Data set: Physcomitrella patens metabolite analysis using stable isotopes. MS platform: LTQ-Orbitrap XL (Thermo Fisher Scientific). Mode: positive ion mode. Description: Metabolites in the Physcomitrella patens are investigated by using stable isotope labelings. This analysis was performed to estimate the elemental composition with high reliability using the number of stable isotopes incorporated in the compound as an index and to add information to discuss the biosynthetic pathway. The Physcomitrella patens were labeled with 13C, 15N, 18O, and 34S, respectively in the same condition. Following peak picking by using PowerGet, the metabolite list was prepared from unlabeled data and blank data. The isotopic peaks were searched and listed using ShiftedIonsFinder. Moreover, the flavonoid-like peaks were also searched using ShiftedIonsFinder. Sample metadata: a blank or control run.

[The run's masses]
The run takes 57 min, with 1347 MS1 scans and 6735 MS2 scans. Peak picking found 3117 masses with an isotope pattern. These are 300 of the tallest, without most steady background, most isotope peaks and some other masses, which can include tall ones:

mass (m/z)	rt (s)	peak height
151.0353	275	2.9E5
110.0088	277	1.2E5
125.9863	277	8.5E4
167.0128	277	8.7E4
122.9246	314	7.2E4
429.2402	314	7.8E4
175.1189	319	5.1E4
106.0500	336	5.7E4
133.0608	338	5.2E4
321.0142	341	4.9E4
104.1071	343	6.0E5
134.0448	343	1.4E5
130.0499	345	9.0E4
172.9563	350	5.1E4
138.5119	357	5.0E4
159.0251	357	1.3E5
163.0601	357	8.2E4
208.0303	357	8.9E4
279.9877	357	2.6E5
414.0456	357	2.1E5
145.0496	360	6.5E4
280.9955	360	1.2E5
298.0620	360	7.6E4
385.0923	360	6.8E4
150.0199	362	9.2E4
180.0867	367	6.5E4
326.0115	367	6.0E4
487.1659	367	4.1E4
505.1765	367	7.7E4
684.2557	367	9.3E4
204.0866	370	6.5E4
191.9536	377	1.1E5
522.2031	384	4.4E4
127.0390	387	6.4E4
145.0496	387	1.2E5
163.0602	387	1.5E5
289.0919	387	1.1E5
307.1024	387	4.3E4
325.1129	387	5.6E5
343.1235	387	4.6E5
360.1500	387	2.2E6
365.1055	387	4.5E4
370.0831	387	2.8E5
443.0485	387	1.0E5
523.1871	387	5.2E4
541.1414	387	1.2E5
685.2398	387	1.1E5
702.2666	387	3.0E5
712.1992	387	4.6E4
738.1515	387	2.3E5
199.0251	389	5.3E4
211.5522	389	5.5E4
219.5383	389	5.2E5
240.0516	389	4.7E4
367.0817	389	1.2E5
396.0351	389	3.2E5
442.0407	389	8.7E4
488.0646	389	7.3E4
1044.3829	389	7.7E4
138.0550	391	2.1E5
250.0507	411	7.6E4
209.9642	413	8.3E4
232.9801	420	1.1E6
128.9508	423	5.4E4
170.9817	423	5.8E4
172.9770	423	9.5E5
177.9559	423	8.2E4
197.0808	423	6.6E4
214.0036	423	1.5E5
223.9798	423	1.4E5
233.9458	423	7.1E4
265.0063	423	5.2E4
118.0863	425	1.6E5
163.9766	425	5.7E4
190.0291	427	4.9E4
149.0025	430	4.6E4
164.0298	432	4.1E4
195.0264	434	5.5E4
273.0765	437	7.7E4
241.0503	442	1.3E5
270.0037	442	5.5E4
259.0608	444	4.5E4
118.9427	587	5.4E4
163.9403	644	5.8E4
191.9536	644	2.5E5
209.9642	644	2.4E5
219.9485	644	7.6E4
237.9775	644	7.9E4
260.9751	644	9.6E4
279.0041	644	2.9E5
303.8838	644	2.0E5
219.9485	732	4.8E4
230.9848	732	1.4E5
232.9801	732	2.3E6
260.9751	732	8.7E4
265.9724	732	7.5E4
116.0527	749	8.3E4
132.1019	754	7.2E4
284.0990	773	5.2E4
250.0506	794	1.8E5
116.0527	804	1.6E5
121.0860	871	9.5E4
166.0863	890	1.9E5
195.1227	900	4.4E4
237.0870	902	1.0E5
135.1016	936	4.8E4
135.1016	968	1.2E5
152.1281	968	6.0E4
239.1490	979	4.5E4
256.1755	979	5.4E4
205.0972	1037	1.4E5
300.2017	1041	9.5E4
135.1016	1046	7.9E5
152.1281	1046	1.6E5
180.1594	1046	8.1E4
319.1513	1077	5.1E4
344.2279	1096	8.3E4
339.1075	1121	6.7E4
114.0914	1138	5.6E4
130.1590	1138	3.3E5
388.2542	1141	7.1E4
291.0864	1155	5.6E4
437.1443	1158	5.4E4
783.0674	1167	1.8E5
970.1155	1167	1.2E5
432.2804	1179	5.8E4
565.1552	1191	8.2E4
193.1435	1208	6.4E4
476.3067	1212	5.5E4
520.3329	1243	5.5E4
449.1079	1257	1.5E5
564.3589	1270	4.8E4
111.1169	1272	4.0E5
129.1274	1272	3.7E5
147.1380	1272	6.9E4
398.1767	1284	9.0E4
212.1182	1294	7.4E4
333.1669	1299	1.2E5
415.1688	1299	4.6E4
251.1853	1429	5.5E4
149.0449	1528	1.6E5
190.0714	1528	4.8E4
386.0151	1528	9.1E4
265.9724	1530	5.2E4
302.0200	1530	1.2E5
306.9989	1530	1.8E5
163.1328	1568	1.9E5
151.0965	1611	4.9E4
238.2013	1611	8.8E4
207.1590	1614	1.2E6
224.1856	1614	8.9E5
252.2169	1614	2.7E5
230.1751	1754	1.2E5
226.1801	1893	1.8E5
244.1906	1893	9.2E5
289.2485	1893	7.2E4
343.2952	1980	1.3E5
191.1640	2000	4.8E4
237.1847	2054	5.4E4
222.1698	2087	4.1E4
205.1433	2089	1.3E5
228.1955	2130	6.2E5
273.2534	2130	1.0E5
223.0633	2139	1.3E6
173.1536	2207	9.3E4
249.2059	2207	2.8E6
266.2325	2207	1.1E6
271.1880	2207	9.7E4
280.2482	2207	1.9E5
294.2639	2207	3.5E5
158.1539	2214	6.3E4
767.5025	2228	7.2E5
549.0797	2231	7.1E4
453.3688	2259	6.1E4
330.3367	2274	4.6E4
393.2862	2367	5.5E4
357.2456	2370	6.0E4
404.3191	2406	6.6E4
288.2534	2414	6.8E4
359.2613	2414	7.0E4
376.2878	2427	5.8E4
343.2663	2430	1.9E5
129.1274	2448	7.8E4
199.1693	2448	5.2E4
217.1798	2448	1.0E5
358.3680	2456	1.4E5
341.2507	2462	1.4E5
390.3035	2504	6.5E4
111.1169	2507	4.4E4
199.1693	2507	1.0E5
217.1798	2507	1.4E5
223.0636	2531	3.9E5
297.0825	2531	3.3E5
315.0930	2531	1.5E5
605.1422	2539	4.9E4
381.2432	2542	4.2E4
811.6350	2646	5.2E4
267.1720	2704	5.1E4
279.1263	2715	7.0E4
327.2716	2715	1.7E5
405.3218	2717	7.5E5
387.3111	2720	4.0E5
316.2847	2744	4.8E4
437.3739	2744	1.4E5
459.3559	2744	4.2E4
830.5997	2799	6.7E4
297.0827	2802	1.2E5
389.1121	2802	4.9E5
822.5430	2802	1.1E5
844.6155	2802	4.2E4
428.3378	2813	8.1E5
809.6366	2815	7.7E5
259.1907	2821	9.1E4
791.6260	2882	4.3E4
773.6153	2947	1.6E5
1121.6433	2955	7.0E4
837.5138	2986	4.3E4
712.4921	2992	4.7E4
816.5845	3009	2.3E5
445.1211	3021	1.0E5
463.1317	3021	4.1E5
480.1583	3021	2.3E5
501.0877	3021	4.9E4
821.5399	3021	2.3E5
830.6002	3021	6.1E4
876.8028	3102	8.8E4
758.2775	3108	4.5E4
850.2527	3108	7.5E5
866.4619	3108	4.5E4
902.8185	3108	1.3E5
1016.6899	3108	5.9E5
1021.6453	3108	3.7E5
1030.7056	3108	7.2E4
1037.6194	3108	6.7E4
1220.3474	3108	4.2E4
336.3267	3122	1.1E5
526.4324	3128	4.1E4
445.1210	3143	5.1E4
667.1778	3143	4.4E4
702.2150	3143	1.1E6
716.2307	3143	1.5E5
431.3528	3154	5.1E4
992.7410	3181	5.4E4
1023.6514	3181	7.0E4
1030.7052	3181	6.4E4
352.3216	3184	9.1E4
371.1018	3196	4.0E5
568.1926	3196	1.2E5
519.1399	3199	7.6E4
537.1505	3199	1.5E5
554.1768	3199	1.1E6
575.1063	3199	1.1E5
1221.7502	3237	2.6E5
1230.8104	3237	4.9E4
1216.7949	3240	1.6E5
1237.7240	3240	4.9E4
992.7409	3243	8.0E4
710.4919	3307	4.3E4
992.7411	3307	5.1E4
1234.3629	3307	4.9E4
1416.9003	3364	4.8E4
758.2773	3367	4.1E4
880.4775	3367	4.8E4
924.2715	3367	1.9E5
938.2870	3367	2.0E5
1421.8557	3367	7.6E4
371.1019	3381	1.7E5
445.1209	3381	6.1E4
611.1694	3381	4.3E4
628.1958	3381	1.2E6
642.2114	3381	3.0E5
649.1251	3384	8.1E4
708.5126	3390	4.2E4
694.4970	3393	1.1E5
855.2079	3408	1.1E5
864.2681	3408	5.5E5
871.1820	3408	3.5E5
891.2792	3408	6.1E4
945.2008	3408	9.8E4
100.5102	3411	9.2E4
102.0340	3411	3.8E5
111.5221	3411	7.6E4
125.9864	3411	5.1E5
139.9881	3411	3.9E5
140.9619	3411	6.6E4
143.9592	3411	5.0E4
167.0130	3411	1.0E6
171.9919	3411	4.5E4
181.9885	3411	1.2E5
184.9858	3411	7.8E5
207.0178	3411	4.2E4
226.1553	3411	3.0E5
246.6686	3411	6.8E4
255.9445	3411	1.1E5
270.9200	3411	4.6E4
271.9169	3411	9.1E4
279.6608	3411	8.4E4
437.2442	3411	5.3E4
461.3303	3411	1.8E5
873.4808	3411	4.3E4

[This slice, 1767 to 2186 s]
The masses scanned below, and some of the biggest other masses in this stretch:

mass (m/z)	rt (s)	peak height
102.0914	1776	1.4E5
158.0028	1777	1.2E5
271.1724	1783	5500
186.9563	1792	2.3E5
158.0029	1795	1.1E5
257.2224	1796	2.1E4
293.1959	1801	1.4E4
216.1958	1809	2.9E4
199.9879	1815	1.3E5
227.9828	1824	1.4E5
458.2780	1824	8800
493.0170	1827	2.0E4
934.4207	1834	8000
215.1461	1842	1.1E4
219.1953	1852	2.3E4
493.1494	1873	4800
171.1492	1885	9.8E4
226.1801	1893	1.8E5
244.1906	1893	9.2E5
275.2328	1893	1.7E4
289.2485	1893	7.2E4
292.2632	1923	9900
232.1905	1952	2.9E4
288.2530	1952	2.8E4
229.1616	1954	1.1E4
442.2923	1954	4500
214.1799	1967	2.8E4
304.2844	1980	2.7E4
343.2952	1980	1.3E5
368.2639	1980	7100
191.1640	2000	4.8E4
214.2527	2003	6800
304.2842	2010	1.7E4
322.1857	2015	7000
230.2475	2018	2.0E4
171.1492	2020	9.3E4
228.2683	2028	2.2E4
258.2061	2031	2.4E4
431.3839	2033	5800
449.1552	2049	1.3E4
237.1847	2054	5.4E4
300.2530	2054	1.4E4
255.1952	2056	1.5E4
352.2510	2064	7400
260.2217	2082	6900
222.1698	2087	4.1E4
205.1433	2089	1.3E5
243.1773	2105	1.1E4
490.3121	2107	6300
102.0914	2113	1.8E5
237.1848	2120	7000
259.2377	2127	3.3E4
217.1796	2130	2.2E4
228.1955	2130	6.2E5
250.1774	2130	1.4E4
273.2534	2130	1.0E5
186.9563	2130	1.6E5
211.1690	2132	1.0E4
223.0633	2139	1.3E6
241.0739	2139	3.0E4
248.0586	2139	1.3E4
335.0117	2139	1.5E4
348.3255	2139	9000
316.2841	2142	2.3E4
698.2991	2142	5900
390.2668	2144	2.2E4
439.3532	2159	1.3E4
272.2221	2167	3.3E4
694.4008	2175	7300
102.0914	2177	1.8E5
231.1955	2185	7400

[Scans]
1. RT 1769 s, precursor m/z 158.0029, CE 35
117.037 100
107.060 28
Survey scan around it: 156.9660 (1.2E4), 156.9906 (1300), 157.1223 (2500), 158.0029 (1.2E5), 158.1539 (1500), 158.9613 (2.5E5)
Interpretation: Likely inorganic or metal-containing ion. A better scan would help confirm this.

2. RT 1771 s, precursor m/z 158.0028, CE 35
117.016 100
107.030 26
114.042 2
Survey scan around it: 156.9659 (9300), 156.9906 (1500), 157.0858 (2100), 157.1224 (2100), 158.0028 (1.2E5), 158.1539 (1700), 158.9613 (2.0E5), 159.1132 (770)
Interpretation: Likely inorganic or metal-containing ion. A better scan would help confirm this.

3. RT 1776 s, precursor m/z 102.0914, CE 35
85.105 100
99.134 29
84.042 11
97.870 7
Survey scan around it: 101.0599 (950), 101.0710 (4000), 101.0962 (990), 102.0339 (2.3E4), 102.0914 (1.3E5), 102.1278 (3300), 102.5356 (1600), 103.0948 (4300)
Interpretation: Ion formula probably C5H12NO+. A better scan would help confirm this. Much of the strong signal is not assigned to this ion.

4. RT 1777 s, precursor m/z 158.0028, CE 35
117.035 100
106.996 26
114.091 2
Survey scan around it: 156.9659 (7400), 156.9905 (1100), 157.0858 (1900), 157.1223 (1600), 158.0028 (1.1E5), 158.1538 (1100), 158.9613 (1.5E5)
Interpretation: Likely inorganic or metal-containing ion. A better scan would help confirm this.

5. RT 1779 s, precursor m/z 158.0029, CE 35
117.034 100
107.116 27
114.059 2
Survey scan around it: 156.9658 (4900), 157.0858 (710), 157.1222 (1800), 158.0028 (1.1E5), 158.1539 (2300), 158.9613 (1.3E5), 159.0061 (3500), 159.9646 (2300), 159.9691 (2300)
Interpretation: Likely inorganic or metal-containing ion. A better scan would help confirm this.

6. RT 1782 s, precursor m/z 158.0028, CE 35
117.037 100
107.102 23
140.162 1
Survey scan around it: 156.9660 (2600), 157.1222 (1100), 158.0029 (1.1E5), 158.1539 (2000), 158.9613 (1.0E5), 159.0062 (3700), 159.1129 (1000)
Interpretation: Likely inorganic or metal-containing ion. A better scan would help confirm this.

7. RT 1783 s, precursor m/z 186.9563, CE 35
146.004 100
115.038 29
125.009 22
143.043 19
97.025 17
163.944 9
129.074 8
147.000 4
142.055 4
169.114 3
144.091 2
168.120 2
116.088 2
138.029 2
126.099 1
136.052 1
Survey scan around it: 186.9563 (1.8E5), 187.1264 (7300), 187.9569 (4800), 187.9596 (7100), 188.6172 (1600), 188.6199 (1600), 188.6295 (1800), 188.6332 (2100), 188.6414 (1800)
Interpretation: Likely inorganic or metal-containing ion. A better scan would help confirm this.

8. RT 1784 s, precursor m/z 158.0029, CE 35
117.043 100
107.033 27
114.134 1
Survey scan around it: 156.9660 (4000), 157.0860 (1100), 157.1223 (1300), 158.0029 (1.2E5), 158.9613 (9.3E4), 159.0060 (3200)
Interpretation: Likely inorganic or metal-containing ion. A better scan would help confirm this.

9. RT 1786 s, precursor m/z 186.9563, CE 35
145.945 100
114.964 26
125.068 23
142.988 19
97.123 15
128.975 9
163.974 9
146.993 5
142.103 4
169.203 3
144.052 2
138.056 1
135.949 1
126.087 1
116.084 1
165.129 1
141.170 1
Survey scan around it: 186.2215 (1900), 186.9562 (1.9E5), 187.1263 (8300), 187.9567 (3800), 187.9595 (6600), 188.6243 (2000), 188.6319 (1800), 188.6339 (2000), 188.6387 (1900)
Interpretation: Likely inorganic or metal-containing ion. A better scan would help confirm this.

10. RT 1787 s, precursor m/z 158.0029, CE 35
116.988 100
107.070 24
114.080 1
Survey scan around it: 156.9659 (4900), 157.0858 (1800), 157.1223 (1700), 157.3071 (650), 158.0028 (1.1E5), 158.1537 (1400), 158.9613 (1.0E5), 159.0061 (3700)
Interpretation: Likely inorganic or metal-containing ion. A better scan would help confirm this.

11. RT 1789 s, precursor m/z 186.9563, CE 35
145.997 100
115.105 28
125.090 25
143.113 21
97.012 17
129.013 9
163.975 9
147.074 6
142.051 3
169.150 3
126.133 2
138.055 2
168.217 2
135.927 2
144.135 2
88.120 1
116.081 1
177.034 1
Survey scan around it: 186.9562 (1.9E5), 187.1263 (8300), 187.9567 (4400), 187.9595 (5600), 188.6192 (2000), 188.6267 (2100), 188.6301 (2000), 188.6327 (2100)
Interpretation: Likely inorganic or metal-containing ion. A better scan would help confirm this.

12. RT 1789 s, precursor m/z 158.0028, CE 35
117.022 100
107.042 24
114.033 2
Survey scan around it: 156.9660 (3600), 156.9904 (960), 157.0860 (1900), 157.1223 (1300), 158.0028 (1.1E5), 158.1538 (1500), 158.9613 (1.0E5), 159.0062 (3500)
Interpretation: Likely inorganic or metal-containing ion. A better scan would help confirm this.

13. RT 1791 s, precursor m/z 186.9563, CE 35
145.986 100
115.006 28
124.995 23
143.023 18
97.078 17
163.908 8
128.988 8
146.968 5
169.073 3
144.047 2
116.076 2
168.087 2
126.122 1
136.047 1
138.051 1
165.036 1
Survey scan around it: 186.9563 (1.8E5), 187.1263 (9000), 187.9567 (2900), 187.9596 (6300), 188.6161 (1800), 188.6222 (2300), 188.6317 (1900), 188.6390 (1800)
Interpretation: Likely inorganic or metal-containing ion. A better scan would help confirm this.

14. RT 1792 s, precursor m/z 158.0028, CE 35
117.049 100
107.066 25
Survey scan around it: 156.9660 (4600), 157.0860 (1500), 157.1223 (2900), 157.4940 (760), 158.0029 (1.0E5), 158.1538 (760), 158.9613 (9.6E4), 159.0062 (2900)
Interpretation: Likely inorganic or metal-containing ion. A better scan would help confirm this.

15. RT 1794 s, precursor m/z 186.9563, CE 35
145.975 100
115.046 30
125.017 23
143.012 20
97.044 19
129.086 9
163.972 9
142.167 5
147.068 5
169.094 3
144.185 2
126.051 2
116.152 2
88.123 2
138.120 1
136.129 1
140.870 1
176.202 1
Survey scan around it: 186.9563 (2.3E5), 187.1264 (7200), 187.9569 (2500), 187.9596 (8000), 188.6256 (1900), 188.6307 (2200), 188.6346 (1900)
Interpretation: Likely inorganic or metal-containing ion. A better scan would help confirm this.

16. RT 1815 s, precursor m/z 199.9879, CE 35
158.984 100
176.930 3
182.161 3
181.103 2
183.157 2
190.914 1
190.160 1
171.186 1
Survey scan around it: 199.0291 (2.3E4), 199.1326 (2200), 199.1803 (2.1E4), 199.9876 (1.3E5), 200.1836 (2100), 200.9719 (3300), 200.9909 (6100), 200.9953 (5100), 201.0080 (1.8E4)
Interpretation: Likely inorganic or metal-containing ion.

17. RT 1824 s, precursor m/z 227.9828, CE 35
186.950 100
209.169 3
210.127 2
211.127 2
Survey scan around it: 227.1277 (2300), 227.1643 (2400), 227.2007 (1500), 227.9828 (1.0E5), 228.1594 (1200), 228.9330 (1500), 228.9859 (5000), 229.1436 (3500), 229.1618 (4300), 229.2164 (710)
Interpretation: Likely inorganic or metal-containing ion.

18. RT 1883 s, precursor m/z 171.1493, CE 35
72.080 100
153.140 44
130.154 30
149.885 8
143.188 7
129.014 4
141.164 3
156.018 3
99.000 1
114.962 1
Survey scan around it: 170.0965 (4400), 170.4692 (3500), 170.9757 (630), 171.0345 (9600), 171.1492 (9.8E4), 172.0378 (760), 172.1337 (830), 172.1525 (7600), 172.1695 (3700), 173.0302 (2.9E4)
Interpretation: Ion formula probably C9H19N2O+.
Possible structures for C9H18N2O [M+H]+ (probability):
  CC(C)C(N)C(=O)N1CCCC1 (0.15)
  none of these (0.85)
Fragment ions:
  153.140 C9H17N2+ loss of H2O
  72.080 C4H10N+ loss of C5H9NO

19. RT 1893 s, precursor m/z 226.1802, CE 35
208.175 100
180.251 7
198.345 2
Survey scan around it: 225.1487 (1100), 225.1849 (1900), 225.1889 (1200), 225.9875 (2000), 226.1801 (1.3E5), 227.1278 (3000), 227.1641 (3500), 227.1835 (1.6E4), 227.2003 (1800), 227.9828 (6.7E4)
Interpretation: Ion formula C13H24NO2+; adduct and structure open. Another ion of the same compound would help confirm this. Much of the strong signal is not assigned to this ion.

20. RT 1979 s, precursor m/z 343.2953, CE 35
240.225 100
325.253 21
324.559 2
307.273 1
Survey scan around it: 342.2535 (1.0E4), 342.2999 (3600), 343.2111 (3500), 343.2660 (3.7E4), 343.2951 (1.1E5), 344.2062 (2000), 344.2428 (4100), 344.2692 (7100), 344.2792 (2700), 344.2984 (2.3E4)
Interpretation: Ion formula probably C19H39N2O3+. A better scan would help confirm this. Much of the strong signal is not assigned to this ion.

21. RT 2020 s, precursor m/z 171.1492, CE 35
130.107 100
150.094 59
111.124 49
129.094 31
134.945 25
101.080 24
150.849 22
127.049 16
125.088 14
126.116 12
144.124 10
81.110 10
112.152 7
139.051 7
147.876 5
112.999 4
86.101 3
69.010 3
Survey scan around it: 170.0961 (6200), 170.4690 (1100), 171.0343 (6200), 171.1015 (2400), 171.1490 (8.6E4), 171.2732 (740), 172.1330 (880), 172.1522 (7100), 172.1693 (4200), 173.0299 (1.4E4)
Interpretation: Ion formula probably C9H19N2O+. A better scan would help confirm this. Much of the strong signal is not assigned to this ion.

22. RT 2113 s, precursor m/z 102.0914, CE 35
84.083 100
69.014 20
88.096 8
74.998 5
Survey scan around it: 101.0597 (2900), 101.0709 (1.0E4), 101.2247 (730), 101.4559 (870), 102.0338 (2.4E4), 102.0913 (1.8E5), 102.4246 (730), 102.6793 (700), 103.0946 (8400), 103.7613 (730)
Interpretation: Ion formula probably C5H12NO+.

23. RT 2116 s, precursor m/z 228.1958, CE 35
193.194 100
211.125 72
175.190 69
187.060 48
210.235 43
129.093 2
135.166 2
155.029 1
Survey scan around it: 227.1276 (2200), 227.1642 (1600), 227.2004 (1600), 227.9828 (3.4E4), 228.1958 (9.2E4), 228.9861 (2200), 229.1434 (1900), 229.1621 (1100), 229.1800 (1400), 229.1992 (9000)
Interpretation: Ion formula probably C13H26NO2+. Much of the strong signal is not assigned to this ion.

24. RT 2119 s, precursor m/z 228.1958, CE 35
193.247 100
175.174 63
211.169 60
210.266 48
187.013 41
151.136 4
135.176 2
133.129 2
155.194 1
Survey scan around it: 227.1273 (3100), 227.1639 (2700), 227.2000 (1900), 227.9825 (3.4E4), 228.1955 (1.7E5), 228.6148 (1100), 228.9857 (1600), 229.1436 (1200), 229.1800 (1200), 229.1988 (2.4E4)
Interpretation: Ion formula probably C13H26NO2+. Much of the strong signal is not assigned to this ion.

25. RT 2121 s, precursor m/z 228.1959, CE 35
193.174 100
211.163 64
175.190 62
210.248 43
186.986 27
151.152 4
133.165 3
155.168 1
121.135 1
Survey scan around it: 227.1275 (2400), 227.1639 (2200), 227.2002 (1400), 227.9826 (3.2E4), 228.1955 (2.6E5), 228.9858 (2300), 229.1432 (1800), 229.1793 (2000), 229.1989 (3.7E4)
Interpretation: Ion formula probably C13H26NO2+. A better scan would help confirm this. Much of the strong signal is not assigned to this ion.

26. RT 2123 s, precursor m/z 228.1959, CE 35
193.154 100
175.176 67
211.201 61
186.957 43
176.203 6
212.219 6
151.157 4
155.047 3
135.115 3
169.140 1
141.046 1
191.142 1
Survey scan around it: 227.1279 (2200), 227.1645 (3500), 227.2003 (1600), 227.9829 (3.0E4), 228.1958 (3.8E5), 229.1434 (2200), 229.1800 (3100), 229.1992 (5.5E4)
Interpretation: Ion formula probably C13H26NO2+. A better scan would help confirm this. Much of the strong signal is not assigned to this ion.

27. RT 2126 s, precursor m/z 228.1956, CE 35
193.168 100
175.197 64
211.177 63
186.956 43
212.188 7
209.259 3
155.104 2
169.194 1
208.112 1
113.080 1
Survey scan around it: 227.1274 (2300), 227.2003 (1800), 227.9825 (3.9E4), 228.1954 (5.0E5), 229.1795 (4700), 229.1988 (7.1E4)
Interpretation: Ion C13H26NO2+, likely [M+NH4]+ of C13H22O2; structure open. Much of the strong signal is not assigned to this ion.

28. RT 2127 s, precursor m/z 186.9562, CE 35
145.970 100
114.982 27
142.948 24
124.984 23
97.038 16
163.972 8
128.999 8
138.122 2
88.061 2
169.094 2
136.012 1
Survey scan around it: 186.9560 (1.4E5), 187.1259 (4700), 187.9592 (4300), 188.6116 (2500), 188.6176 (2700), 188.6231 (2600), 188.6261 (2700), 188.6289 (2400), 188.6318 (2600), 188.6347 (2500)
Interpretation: Likely inorganic or metal-containing ion.

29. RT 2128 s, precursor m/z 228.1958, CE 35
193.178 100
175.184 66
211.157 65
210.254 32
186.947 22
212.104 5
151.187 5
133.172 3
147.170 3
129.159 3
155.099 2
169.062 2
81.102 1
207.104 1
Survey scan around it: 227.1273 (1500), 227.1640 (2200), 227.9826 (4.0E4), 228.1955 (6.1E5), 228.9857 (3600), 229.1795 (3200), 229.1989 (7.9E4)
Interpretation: Ion formula probably C13H26NO2+. A better scan would help confirm this. Much of the strong signal is not assigned to this ion.

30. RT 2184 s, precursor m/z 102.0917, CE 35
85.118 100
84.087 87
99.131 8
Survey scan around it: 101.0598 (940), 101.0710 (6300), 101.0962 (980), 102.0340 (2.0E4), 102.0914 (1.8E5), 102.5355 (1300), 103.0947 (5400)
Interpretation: Ion formula probably C5H12NO+. A better scan would help confirm this. Much of the strong signal is not assigned to this ion.

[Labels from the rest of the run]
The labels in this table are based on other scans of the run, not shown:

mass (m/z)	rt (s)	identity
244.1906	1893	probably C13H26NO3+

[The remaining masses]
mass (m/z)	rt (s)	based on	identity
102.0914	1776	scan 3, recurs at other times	tentatively C5H12NO+ (the spectrum may be mixed) (perhaps background, or a peak's tail)
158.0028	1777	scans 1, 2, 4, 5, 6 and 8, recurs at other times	probably an inorganic or metal-containing ion (perhaps background, or a peak's tail)
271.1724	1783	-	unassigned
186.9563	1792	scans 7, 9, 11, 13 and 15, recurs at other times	probably an inorganic or metal-containing ion (perhaps background, or a peak's tail)
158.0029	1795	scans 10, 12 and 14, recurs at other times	probably an inorganic or metal-containing ion (perhaps background, or a peak's tail)
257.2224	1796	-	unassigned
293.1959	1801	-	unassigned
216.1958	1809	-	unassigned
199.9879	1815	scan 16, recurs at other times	probably an inorganic or metal-containing ion (perhaps background, or a peak's tail)
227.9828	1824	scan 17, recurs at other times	probably an inorganic or metal-containing ion (perhaps background, or a peak's tail)
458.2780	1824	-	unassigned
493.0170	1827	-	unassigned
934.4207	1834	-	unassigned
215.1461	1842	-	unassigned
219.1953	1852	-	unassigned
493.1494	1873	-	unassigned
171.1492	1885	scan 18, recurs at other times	tentatively C9H19N2O+ (perhaps background, or a peak's tail)
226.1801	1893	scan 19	probably C13H24NO2+ (the spectrum may be mixed)
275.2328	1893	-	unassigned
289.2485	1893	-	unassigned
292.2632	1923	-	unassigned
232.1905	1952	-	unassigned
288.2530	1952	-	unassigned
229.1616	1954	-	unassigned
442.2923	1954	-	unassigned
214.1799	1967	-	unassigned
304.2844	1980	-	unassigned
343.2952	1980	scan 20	tentatively C19H39N2O3+ (the spectrum may be mixed)
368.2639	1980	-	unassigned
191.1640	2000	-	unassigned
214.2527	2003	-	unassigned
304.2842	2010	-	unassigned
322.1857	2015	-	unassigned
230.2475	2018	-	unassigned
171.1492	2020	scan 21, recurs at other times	tentatively C9H19N2O+ (the spectrum may be mixed) (perhaps background, or a peak's tail)
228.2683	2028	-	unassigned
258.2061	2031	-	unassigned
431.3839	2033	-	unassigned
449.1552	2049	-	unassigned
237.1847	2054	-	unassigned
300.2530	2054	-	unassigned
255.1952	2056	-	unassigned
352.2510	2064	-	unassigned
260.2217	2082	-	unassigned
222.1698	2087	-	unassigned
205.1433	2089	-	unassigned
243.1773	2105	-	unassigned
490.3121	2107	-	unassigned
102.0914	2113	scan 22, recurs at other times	tentatively C5H12NO+ (perhaps background, or a peak's tail)
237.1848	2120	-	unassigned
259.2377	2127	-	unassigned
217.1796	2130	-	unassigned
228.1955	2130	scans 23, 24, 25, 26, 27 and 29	probably C13H22O2 [M+NH4]+ (the spectrum may be mixed)
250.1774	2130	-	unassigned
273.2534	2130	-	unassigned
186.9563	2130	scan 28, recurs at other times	probably an inorganic or metal-containing ion (perhaps background, or a peak's tail)
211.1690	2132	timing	probably [M+H]+ of the molecule that gives 228.1955 (C13H22O2)
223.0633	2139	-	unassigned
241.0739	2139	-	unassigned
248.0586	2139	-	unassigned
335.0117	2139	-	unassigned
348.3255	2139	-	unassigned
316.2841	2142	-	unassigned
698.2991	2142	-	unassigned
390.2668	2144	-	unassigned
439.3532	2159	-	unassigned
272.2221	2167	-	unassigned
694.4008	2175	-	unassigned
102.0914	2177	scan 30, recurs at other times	tentatively C5H12NO+ (the spectrum may be mixed) (perhaps background, or a peak's tail)
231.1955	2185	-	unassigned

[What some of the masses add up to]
- At 2130 s, 2 masses probably come from one molecule, C13H22O2: 228.1955 [M+NH4]+ and 211.1690 [M+H]+.